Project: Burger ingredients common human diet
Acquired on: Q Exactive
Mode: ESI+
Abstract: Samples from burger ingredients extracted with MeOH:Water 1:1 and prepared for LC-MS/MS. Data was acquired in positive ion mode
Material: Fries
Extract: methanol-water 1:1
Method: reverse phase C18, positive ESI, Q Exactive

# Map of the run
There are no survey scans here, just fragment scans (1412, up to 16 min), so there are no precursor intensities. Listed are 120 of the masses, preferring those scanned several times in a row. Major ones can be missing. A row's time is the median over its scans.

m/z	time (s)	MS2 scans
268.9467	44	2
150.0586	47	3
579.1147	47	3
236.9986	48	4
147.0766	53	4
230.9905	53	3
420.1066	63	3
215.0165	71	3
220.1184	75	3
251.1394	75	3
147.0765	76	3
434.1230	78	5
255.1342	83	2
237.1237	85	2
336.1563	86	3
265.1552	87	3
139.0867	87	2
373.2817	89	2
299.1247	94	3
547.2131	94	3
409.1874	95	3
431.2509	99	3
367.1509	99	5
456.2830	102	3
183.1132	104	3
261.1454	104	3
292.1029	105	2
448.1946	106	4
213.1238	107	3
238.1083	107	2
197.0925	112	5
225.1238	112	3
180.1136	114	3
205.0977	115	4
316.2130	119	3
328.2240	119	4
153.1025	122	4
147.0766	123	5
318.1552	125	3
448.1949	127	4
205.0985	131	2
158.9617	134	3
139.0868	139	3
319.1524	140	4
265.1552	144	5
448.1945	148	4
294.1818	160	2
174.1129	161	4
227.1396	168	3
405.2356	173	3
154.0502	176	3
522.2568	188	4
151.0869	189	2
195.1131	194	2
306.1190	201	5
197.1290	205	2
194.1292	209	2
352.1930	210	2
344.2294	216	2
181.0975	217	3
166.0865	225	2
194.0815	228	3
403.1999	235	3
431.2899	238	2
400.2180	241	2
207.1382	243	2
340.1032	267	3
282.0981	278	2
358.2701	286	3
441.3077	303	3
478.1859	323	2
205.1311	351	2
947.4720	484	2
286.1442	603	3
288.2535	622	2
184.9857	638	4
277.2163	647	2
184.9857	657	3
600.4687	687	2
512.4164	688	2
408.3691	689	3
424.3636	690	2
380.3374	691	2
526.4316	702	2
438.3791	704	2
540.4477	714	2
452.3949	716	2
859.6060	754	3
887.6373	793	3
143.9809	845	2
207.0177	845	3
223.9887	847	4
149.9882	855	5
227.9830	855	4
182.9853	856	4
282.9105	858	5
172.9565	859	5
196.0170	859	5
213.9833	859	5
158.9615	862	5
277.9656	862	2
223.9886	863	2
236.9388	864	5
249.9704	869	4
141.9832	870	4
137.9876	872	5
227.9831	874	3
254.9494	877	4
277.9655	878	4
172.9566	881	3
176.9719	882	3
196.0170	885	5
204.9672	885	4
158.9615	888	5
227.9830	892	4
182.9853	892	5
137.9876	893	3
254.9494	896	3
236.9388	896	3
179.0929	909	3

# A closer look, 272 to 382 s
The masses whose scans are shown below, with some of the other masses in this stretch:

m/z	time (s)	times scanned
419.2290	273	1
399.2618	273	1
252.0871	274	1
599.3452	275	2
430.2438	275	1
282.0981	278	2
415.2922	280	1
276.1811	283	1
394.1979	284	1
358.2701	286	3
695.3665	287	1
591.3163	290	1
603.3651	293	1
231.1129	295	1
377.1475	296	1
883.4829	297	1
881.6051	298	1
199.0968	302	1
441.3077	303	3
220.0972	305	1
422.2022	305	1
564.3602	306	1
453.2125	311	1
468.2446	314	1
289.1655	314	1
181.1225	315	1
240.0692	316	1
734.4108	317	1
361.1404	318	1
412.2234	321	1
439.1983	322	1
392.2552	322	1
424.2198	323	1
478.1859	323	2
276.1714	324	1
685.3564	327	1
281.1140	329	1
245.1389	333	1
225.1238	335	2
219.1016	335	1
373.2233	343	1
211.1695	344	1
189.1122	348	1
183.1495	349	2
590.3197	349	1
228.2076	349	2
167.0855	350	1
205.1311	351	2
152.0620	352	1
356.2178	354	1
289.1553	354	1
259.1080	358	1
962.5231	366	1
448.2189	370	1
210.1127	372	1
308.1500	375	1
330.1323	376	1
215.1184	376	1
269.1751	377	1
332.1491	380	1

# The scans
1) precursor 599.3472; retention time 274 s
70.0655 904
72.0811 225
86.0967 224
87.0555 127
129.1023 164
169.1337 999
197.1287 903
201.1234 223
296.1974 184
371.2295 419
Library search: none. No formula scored well. By mass alone: 169.1337 C9H17N2O+, 129.1023 C6H13N2O+, 87.0555 C3H7N2O+, 86.0967 C5H12N+, 72.0811 C4H10N+, 70.0655 C4H8N+.

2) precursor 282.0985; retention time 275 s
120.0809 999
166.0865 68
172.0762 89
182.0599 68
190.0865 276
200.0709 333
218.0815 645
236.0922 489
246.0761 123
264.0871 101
Ion C13H16NO6+, likely [M+H]+ of C13H15NO6; structure open. Confidence 1.00. Likely class: Carboxylic acids and derivatives.
Candidates for C13H15NO6 [M+H]+, with the chance of each:
  O=C(O)CC(O)C(=O)NC(Cc1ccccc1)C(=O)O (in silico) 15%
  O=C(CC(O)C(=O)O)NC(Cc1ccccc1)C(=O)O (in silico) 7%
  none of these 78%
Annotated peaks:
  120.0809: C8H10N+
  166.0865: C9H12NO2+
  172.0762: C11H10NO+
  182.0599: C12H8NO+
  190.0865: C11H12NO2+ (loss of C2H4O4)
  200.0709: C12H10NO2+
  218.0815: C12H12NO3+ (loss of CH2O2 + H2O)
  236.0922: C12H14NO4+ (loss of CH2O2)
  246.0761: C13H12NO4+ (loss of 2 H2O)
  264.0871: C13H14NO5+ (loss of H2O)

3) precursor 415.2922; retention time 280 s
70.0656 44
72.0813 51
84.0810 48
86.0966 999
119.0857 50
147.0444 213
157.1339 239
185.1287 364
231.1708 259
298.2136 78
Ion C20H39N4O5+, likely [M+H]+ of C20H38N4O5; structure open. Confidence 0.97.
Annotated peaks:
  70.0656: C4H8N+
  72.0813: C4H10N+
  84.0810: C5H10N+
  86.0966: C5H12N+
  119.0857: C9H11+
  147.0444: C9H7O2+
  157.1339: C8H17N2O+
  185.1287: C9H17N2O2+
  231.1708: C11H23N2O3+
  298.2136: C15H28N3O3+

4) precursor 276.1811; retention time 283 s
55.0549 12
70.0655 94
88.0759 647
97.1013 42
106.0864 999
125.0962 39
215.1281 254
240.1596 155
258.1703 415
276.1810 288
Ion C13H26NO5+, likely [M+H]+ of C13H25NO5; structure open. Confidence 1.00.
Candidates for C13H25NO5 [M+H]+, with the chance of each:
  O=C(O)CCCCCCCC(=O)OCCNCCO (in silico) 19%
  O=C(O)CCCCCCCC(=O)N(CCO)CCO (in silico) 5%
  none of these 76%
Annotated peaks:
  70.0655: C4H8N+
  88.0759: C4H10NO+
  97.1013: C7H13+
  106.0864: C4H12NO2+
  215.1281: C11H19O4+ (loss of C2H7NO)
  240.1596: C13H22NO3+ (loss of 2 H2O)
  258.1703: C13H24NO4+ (loss of H2O)
  276.1810: C13H26NO5+ precursor

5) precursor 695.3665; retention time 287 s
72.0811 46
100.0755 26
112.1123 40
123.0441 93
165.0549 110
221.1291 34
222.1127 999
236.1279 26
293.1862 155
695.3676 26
Ion formula C37H51N4O9+; adduct and structure open. Confidence 0.99. Likely class: Phenols.
Annotated peaks:
  72.0811: C4H10N+
  112.1123: C7H14N+
  123.0441: C7H7O2+
  165.0549: C9H9O3+
  222.1127: C12H16NO3+
  293.1862: C16H25N2O3+
  695.3676: C37H51N4O9+ precursor

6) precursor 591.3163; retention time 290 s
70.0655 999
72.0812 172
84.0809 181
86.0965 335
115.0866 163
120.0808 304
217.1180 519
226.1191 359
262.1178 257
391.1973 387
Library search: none. No formula scored well. By mass alone: 120.0808 C8H10N+, 115.0866 C5H11N2O+, 86.0965 C5H12N+, 84.0809 C5H10N+, 72.0812 C4H10N+, 70.0655 C4H8N+.

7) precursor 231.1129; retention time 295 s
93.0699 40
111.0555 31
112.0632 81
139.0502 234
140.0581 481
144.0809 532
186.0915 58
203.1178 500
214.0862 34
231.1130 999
Ion formula C13H15N2O2+; adduct and structure open. Confidence 0.99.
Candidates for C13H14N2O2 [M+H]+, with the chance of each:
  Streptodiketopiperazine B, C=C1NC(=O)C(Cc2ccccc2)N(C)C1=O 38%
  3-(3-phenylpropylidene)piperazine-2,5-dione, O=C1CNC(=O)C(=CCCc2ccccc2)N1 6%
  6-benzyl-4,7-diazaspiro[2.5]octane-5,8-dione, O=C1NC2(CC2)C(=O)NC1Cc1ccccc1 4%
  C=C1C(O)=NC(Cc2ccccc2)C(=O)N1C (in silico) 3%
  none of these 49%
Annotated peaks:
  93.0699: C7H9+
  111.0555: C5H7N2O+
  139.0502: C6H7N2O2+ (loss of C7H8)
  140.0581: C6H8N2O2+•
  144.0809: C10H10N+ (loss of C3H5NO2)
  186.0915: C12H12NO+ (loss of CH3NO)
  203.1178: C12H15N2O+ (loss of CO)
  214.0862: C13H12NO2+ (loss of NH3)
  231.1130: C13H15N2O2+ precursor

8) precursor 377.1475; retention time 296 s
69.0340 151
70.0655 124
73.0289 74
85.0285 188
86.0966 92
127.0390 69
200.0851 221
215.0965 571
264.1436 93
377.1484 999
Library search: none. No formula scored well. By mass alone: 127.0390 C6H7O3+, 86.0966 C5H12N+, 85.0285 C4H5O2+, 73.0289 C3H5O2+, 70.0655 C4H8N+, 69.0340 C4H5O+.

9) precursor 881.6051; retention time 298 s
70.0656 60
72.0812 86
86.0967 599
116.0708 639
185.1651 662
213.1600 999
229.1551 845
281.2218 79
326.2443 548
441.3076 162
Ion formula probably C44H81N8O10+. Another ion of the same compound would help confirm this. Confidence 0.64.
Annotated peaks:
  70.0656: C4H8N+
  72.0812: C4H10N+
  86.0967: C5H12N+
  116.0708: C5H10NO2+
  185.1651: C10H21N2O+
  213.1600: C11H21N2O2+
  229.1551: C11H21N2O3+
  281.2218: C16H29N2O2+
  326.2443: C17H32N3O3+

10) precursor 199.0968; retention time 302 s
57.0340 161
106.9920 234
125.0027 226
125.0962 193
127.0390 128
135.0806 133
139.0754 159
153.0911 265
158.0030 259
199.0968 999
Ion formula C10H15O4+; adduct and structure open. Confidence 0.99.
Annotated peaks:
  57.0340: C3H5O+
  125.0962: C8H13O+ (loss of C2H2O3)
  127.0390: C6H7O3+ (loss of C4H8O)
  135.0806: C9H11O+ (loss of CH2O2 + H2O)
  139.0754: C8H11O2+ (loss of C2H4O2)
  153.0911: C9H13O2+ (loss of CH2O2)
  199.0968: C10H15O4+ precursor

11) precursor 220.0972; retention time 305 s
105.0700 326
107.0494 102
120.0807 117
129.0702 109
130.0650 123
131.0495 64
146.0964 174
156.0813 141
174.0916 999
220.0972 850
Ion formula C12H14NO3+; adduct and structure open. Confidence 0.98. Likely class: Carboxylic acids and derivatives.
Annotated peaks:
  105.0700: C8H9+
  107.0494: C7H7O+
  120.0807: C8H10N+
  129.0702: C10H9+ (loss of C2H5NO3)
  130.0650: C9H8N+ (loss of C3H6O3)
  131.0495: C9H7O+ (loss of C3H7NO2)
  146.0964: C10H12N+ (loss of C2H2O3)
  156.0813: C11H10N+ (loss of CH2O2 + H2O)
  174.0916: C11H12NO+ (loss of CH2O2)
  220.0972: C12H14NO3+ precursor

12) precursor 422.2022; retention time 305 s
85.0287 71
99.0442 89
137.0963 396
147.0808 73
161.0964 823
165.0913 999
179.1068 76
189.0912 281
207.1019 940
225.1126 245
Ion C18H32NO10+, likely [M+NH4]+ of C18H28O10; structure open. Confidence 0.99.
Candidates for C18H28O10 [M+NH4]+, with the chance of each:
  CC(=CC=CCC(C)C(O)CC(=O)O)C(=O)OC1OC(CO)C(O)C(O)C1O 6%
  CC(=CC=CCC(C)C(CC(=O)O)OC1OC(CO)C(O)C(O)C1O)C(=O)O 4%
  none of these 90%
Annotated peaks:
  85.0287: C4H5O2+
  99.0442: C5H7O2+
  137.0963: C9H13O+
  147.0808: C10H11O+
  161.0964: C11H13O+
  165.0913: C10H13O2+
  179.1068: C11H15O2+
  189.0912: C12H13O2+
  207.1019: C12H15O3+
  225.1126: C12H17O4+

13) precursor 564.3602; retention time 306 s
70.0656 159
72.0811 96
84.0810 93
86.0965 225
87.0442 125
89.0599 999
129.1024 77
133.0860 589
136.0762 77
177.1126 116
Ion formula C24H54NO13+; adduct and structure open. Confidence 1.00. Likely class: Organooxygen compounds.
Annotated peaks:
  87.0442: C4H7O2+
  89.0599: C4H9O2+
  133.0860: C6H13O3+
  177.1126: C8H17O4+

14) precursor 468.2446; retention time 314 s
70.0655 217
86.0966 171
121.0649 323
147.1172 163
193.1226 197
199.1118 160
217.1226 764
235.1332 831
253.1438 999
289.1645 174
Ion formula C20H38NO11+; adduct and structure open. Confidence 1.00.
Annotated peaks:
  121.0649: C8H9O+
  147.1172: C11H15+
  193.1226: C12H17O2+
  199.1118: C14H15O+
  217.1226: C14H17O2+
  235.1332: C14H19O3+
  253.1438: C14H21O4+
  289.1645: C14H25O6+

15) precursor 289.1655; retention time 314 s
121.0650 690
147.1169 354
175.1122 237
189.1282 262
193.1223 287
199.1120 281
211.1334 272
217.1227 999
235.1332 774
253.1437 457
Ion C14H25O6+, likely [M+H]+ of C14H24O6; structure open. Confidence 0.98.
Candidates for C14H24O6 [M+H]+, with the chance of each:
  3,10-dihydroxy-4,9-dimethyldodec-6-enedioic acid, CC(CC=CCC(C)C(O)CC(=O)O)C(O)CC(=O)O 30%
  none of these 70%
Annotated peaks:
  121.0650: C8H9O+
  147.1169: C11H15+
  175.1122: C12H15O+
  189.1282: C13H17O+
  193.1223: C12H17O2+
  199.1120: C14H15O+
  211.1334: C12H19O3+ (loss of C2H6O3)
  217.1227: C14H17O2+
  235.1332: C14H19O3+ (loss of 3 H2O)
  253.1437: C14H21O4+ (loss of 2 H2O)

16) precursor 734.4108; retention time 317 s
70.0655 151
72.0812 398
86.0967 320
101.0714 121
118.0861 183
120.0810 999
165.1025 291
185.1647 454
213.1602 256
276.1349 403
Ion C35H56N7O10+, likely [M+H]+ of C35H55N7O10; structure open. Confidence 0.98.
Annotated peaks:
  70.0655: C4H8N+
  72.0812: C4H10N+
  86.0967: C5H12N+
  101.0714: C4H9N2O+
  118.0861: C5H12NO2+
  120.0810: C8H10N+
  165.1025: C9H13N2O+
  185.1647: C10H21N2O+
  213.1602: C11H21N2O2+
  276.1349: C14H18N3O3+

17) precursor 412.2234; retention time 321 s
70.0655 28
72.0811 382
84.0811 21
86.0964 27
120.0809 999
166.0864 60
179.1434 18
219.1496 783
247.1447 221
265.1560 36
Ion C23H30N3O4+, likely [M+H]+ of C23H29N3O4; structure open. Confidence 1.00.
Annotated peaks:
  72.0811: C4H10N+
  120.0809: C8H10N+
  166.0864: C9H12NO2+
  219.1496: C13H19N2O+
  247.1447: C14H19N2O2+

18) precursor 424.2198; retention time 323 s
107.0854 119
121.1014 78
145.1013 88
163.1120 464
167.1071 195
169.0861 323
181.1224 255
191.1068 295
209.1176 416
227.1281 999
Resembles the [M+NH4]+ spectrum of 12:4+3O fatty acyl hexoside (O=C(O)CC1CCC(=O)C1CC=CCCOC1OC(CO)C(O)C(O)C1O, m/z 406.2072); the precursor differs by +H2O. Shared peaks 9, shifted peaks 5. That gives C18H34NO10+. The scaffold is a hypothesis.
Annotated peaks:
  107.0854: C8H11+
  121.1014: C9H13+
  145.1013: C11H13+
  163.1120: C11H15O+
  167.1071: C10H15O2+
  181.1224: C11H17O2+
  191.1068: C12H15O2+
  209.1176: C12H17O3+
  227.1281: C12H19O4+

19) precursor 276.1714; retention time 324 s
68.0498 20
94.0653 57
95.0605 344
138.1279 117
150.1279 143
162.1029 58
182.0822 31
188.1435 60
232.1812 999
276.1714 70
Ion formula C15H22N3O2+; adduct and structure open. Confidence 0.95.
Candidates for C15H21N3O2 [M+H]+, with the chance of each:
  CCCCCc1cccn1C(Cc1cnc[nH]1)C(=O)O (in silico) 12%
  none of these 88%
Annotated peaks:
  94.0653: C6H8N+
  95.0605: C5H7N2+
  138.1279: C9H16N+
  150.1279: C10H16N+
  162.1029: C9H12N3+
  188.1435: C13H18N+ (loss of C2H4N2O2)
  232.1812: C14H22N3+ (loss of CO2)
  276.1714: C15H22N3O2+ precursor

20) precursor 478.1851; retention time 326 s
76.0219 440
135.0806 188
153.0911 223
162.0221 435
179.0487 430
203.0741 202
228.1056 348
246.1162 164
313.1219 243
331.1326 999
Ion C19H32N3O9S+, likely [M+H]+ of C19H31N3O9S; structure open. Confidence 0.98.
Candidates for C19H31N3O9S [M+H]+, with the chance of each:
  CCCCCC(=O)C(CC(=O)O)SCC(NC(=O)CCC(N)C(=O)O)C(=O)NCC(=O)O (in silico) 5%
  NC(CCC(=O)NC(CSC1CC(=O)OC1CCCCCO)C(=O)NCC(=O)O)C(=O)O (in silico) 4%
  CCCCCC(=O)CC(SCC(NC(=O)CCC(N)C(=O)O)C(=O)NCC(=O)O)C(=O)O (in silico) 3%
  none of these 88%
Annotated peaks:
  76.0219: C2H6NS+
  135.0806: C9H11O+
  153.0911: C9H13O2+
  162.0221: C5H8NO3S+
  203.0741: C9H15O3S+
  228.1056: C11H18NO2S+
  246.1162: C11H20NO3S+
  313.1219: C14H21N2O4S+
  331.1326: C14H23N2O5S+

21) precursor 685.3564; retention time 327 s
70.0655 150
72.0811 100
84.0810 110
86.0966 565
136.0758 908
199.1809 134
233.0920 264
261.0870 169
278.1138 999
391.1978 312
Ion C34H49N6O9+, likely [M+H]+ of C34H48N6O9; structure open. Confidence 0.94.
Annotated peaks:
  70.0655: C4H8N+
  72.0811: C4H10N+
  84.0810: C5H10N+
  86.0966: C5H12N+
  136.0758: C8H10NO+
  199.1809: C11H23N2O+
  233.0920: C12H13N2O3+
  261.0870: C13H13N2O4+
  278.1138: C13H16N3O4+

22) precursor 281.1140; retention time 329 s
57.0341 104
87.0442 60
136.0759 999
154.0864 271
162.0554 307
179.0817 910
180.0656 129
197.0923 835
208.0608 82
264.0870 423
Ion formula probably C13H17N2O5+. Confidence 0.84.
Annotated peaks:
  57.0341: C3H5O+
  87.0442: C4H7O2+
  136.0759: C8H10NO+
  154.0864: C8H12NO2+
  162.0554: C9H8NO2+
  179.0817: C9H11N2O2+
  180.0656: C9H10NO3+
  197.0923: C9H13N2O3+ (loss of C4H4O2)
  208.0608: C10H10NO4+ (loss of C3H7NO)
  264.0870: C13H14NO5+ (loss of NH3)

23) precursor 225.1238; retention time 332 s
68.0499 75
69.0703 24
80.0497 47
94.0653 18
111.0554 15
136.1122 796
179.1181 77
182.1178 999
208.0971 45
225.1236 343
Ion C11H17N2O3+, likely [M+H]+ of C11H16N2O3; structure open. Confidence 0.99.
Annotated peaks:
  68.0499: C4H6N+
  80.0497: C5H6N+
  136.1122: C9H14N+ (loss of C2H3NO3)
  179.1181: C10H15N2O+ (loss of CH2O2)
  182.1178: C10H16NO2+ (loss of HNCO)
  208.0971: C11H14NO3+ (loss of NH3)
  225.1236: C11H17N2O3+ precursor

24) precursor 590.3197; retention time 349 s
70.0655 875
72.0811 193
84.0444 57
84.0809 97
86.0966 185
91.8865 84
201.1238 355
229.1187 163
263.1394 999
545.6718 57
Tentatively CC(C)CC(N)C(=O)NC(C(=O)NC(Cc1ccccc1)C(=O)N1CCCC1C(=O)NC(CC(=O)O)C(=O)O)C(C)C or a related isomer (C29H43N5O8, [M+H]+). Confidence 0.51.
Annotated peaks:
  70.0655: C4H8N+
  72.0811: C4H10N+
  84.0444: C4H6NO+
  84.0809: C5H10N+
  86.0966: C5H12N+
  201.1238: C9H17N2O3+
  229.1187: C10H17N2O4+
  263.1394: C14H19N2O3+

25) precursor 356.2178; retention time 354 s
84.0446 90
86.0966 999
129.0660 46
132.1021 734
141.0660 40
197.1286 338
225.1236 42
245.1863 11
Ion formula C17H30N3O5+; adduct and structure open. Confidence 1.00.
Annotated peaks:
  84.0446: C4H6NO+
  86.0966: C5H12N+
  129.0660: C5H9N2O2+
  132.1021: C6H14NO2+
  141.0660: C6H9N2O2+
  197.1286: C10H17N2O2+
  225.1236: C11H17N2O3+

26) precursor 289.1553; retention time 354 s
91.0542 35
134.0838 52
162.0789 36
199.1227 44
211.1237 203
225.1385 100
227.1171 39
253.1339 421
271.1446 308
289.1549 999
Ion C16H21N2O3+, likely [M+H]+ of C16H20N2O3; structure open. Confidence 0.85.
Candidates for C16H20N2O3 [M+H]+, with the chance of each:
  OCC(O)C(O)Cc1cnc(CCc2ccccc2)cn1 (in silico) 14%
  OC1Cn2cc(CCCc3ccccc3)nc2C(O)C1O 8%
  OCC1C(O)C(O)Cc2nc(CCc3ccccc3)cn21 3%
  none of these 75%
Annotated peaks:
  91.0542: C7H7+
  134.0838: C8H10N2+•
  199.1227: C13H15N2+ (loss of C3H6O3)
  211.1237: C14H15N2+ (loss of C2H6O3)
  225.1385: C15H17N2+ (loss of CH2O2 + H2O)
  253.1339: C16H17N2O+ (loss of 2 H2O)
  271.1446: C16H19N2O2+ (loss of H2O)
  289.1549: C16H21N2O3+ precursor

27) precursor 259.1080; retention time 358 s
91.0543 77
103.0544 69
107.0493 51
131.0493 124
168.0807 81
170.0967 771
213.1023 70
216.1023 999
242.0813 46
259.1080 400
Ion C14H15N2O3+, likely [M+H]+ of C14H14N2O3; structure open. Confidence 0.96.
Candidates for C14H14N2O3 [M+H]+, with the chance of each:
  NC(=O)c1ccn(C(Cc2ccccc2)C(=O)O)c1 (in silico) 13%
  none of these 87%
Annotated peaks:
  91.0543: C7H7+
  103.0544: C8H7+
  107.0493: C7H7O+
  131.0493: C9H7O+
  168.0807: C12H10N+ (loss of C2H5NO3)
  170.0967: C12H12N+ (loss of C2H3NO3)
  213.1023: C13H13N2O+ (loss of CH2O2)
  216.1023: C13H14NO2+ (loss of HNCO)
  242.0813: C14H12NO3+ (loss of NH3)
  259.1080: C14H15N2O3+ precursor

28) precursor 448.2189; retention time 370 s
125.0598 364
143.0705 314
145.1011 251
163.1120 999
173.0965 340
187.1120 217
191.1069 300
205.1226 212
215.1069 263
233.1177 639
Ion C20H34NO10+, likely [M+NH4]+ of C20H30O10; structure open. Confidence 0.99.
Candidates for C20H30O10 [M+NH4]+, with the chance of each:
  CC(C=CC(=O)O)=CC=CCC(OC1OC(CO)C(O)C(O)C1O)C(C)CC(=O)O 41%
  none of these 59%
Annotated peaks:
  125.0598: C7H9O2+
  143.0705: C7H11O3+
  145.1011: C11H13+
  163.1120: C11H15O+
  173.0965: C12H13O+
  187.1120: C13H15O+
  191.1069: C12H15O2+
  205.1226: C13H17O2+
  215.1069: C14H15O2+
  233.1177: C14H17O3+

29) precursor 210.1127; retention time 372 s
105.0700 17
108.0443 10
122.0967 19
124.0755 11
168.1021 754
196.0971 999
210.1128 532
Ion C11H16NO3+, likely [M+H]+ of C11H15NO3; structure open. Confidence 0.99.
Annotated peaks:
  168.1021: C9H14NO2+ (loss of C2H2O)
  196.0971: C10H14NO3+ (loss of CH2)
  210.1128: C11H16NO3+ precursor

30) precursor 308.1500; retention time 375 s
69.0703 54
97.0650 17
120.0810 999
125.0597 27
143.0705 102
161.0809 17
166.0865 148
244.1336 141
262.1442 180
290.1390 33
Ion C16H22NO5+, likely [M+H]+ of C16H21NO5; structure open. Confidence 1.00.
Candidates for C16H21NO5 [M+H]+, with the chance of each:
  7-[[(1S)-1-carboxy-2-phenylethyl]amino]-7-oxoheptanoic acid, O=C(O)CCCCCC(=O)NC(Cc1ccccc1)C(=O)O (in silico) 23%
  none of these 77%
Annotated peaks:
  69.0703: C5H9+
  120.0810: C8H10N+
  143.0705: C7H11O3+
  166.0865: C9H12NO2+
  244.1336: C15H18NO2+ (loss of CH2O2 + H2O)
  262.1442: C15H20NO3+ (loss of CH2O2)

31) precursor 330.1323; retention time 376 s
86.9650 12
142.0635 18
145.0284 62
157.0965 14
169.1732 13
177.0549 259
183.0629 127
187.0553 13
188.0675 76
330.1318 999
Comes out with scan 30, and the two masses fit one molecule, C16H21NO5, as [M+H]+ there and [M+Na]+ here. So this ion is probably C16H21NNaO5+.
Annotated peaks:
  142.0635: C8H9NNa+
  145.0284: C9H5O2+
  177.0549: C10H9O3+
  183.0629: C7H12NaO4+
  188.0675: C9H11NNaO2+
  330.1318: C16H21NNaO5+ precursor

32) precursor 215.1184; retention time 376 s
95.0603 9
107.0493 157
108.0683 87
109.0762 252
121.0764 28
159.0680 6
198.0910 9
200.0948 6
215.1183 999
Ion C13H15N2O+, likely [M+H]+ of C13H14N2O; structure open. Confidence 0.99.
Annotated peaks:
  107.0493: C7H7O+
  108.0683: C6H8N2+•
  109.0762: C6H9N2+
  121.0764: C7H9N2+ (loss of C6H6O)
  215.1183: C13H15N2O+ precursor

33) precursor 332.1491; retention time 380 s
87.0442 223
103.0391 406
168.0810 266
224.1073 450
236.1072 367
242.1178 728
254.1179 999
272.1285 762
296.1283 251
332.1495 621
Ion C18H22NO5+, likely [M+H]+ of C18H21NO5; structure open. Confidence 0.92.
Annotated peaks:
  87.0442: C4H7O2+
  103.0391: C4H7O3+
  168.0810: C12H10N+
  224.1073: C15H14NO+
  236.1072: C16H14NO+
  242.1178: C15H16NO2+ (loss of C3H6O3)
  254.1179: C16H16NO2+ (loss of C2H6O3)
  272.1285: C16H18NO3+ (loss of C2H4O2)
  296.1283: C18H18NO3+ (loss of 2 H2O)
  332.1495: C18H22NO5+ precursor

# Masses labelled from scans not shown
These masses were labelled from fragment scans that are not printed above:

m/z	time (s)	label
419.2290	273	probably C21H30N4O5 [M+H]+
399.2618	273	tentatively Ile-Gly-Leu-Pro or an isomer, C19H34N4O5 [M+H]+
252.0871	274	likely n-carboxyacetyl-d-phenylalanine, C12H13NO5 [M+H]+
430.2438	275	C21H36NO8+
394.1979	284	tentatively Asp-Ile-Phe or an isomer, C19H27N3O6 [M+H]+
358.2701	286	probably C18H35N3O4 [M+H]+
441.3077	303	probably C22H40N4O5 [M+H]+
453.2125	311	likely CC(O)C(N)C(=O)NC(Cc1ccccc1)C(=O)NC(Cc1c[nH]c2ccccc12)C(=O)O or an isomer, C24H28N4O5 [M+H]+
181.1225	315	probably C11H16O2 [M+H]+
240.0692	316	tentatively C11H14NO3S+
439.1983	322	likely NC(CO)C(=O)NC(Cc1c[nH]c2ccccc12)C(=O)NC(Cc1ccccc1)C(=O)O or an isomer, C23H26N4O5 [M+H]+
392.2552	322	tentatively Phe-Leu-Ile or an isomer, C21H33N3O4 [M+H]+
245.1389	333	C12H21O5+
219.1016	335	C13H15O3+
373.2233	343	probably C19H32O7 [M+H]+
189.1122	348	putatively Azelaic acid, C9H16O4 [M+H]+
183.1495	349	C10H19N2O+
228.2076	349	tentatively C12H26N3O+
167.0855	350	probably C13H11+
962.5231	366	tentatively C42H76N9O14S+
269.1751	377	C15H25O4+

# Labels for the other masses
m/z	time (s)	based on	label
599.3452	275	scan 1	unassigned
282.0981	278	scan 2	probably C13H15NO6 [M+H]+
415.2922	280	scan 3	probably C20H38N4O5 [M+H]+
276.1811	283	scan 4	probably C13H25NO5 [M+H]+
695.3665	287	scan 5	C37H51N4O9+
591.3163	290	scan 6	unassigned
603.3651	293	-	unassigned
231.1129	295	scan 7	C13H15N2O2+
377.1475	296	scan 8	unassigned
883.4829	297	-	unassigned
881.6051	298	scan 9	tentatively C44H81N8O10+
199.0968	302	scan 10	C10H15O4+
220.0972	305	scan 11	C12H14NO3+
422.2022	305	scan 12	probably C18H28O10 [M+NH4]+
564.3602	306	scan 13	C24H54NO13+
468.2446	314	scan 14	C20H38NO11+
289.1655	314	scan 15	probably C14H24O6 [M+H]+
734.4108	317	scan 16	probably C35H55N7O10 [M+H]+
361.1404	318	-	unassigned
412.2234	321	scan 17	probably C23H29N3O4 [M+H]+
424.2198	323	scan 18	C18H34NO10+
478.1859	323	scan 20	probably C19H31N3O9S [M+H]+
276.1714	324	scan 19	C15H22N3O2+
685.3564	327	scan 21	probably C34H48N6O9 [M+H]+
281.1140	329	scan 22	tentatively C13H17N2O5+
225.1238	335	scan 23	probably C11H16N2O3 [M+H]+
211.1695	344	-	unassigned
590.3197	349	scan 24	tentatively CC(C)CC(N)C(=O)NC(C(=O)NC(Cc1ccccc1)C(=O)N1CCCC1C(=O)NC(CC(=O)O)C(=O)O)C(C)C or an isomer, C29H43N5O8 [M+H]+
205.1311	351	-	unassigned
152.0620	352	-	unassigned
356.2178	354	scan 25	C17H30N3O5+
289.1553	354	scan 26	probably C16H20N2O3 [M+H]+
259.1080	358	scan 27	probably C14H14N2O3 [M+H]+
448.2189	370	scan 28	probably C20H30O10 [M+NH4]+
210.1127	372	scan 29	probably C11H15NO3 [M+H]+
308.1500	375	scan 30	probably C16H21NO5 [M+H]+
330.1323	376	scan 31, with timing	probably [M+Na]+ of the molecule that gives 308.1500 (C16H21NO5)
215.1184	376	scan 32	probably C13H14N2O [M+H]+
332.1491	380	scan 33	probably C18H21NO5 [M+H]+

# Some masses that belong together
- At 375 s, 2 masses probably come from one molecule, C16H21NO5: 308.1500 [M+H]+ and 330.1323 [M+Na]+.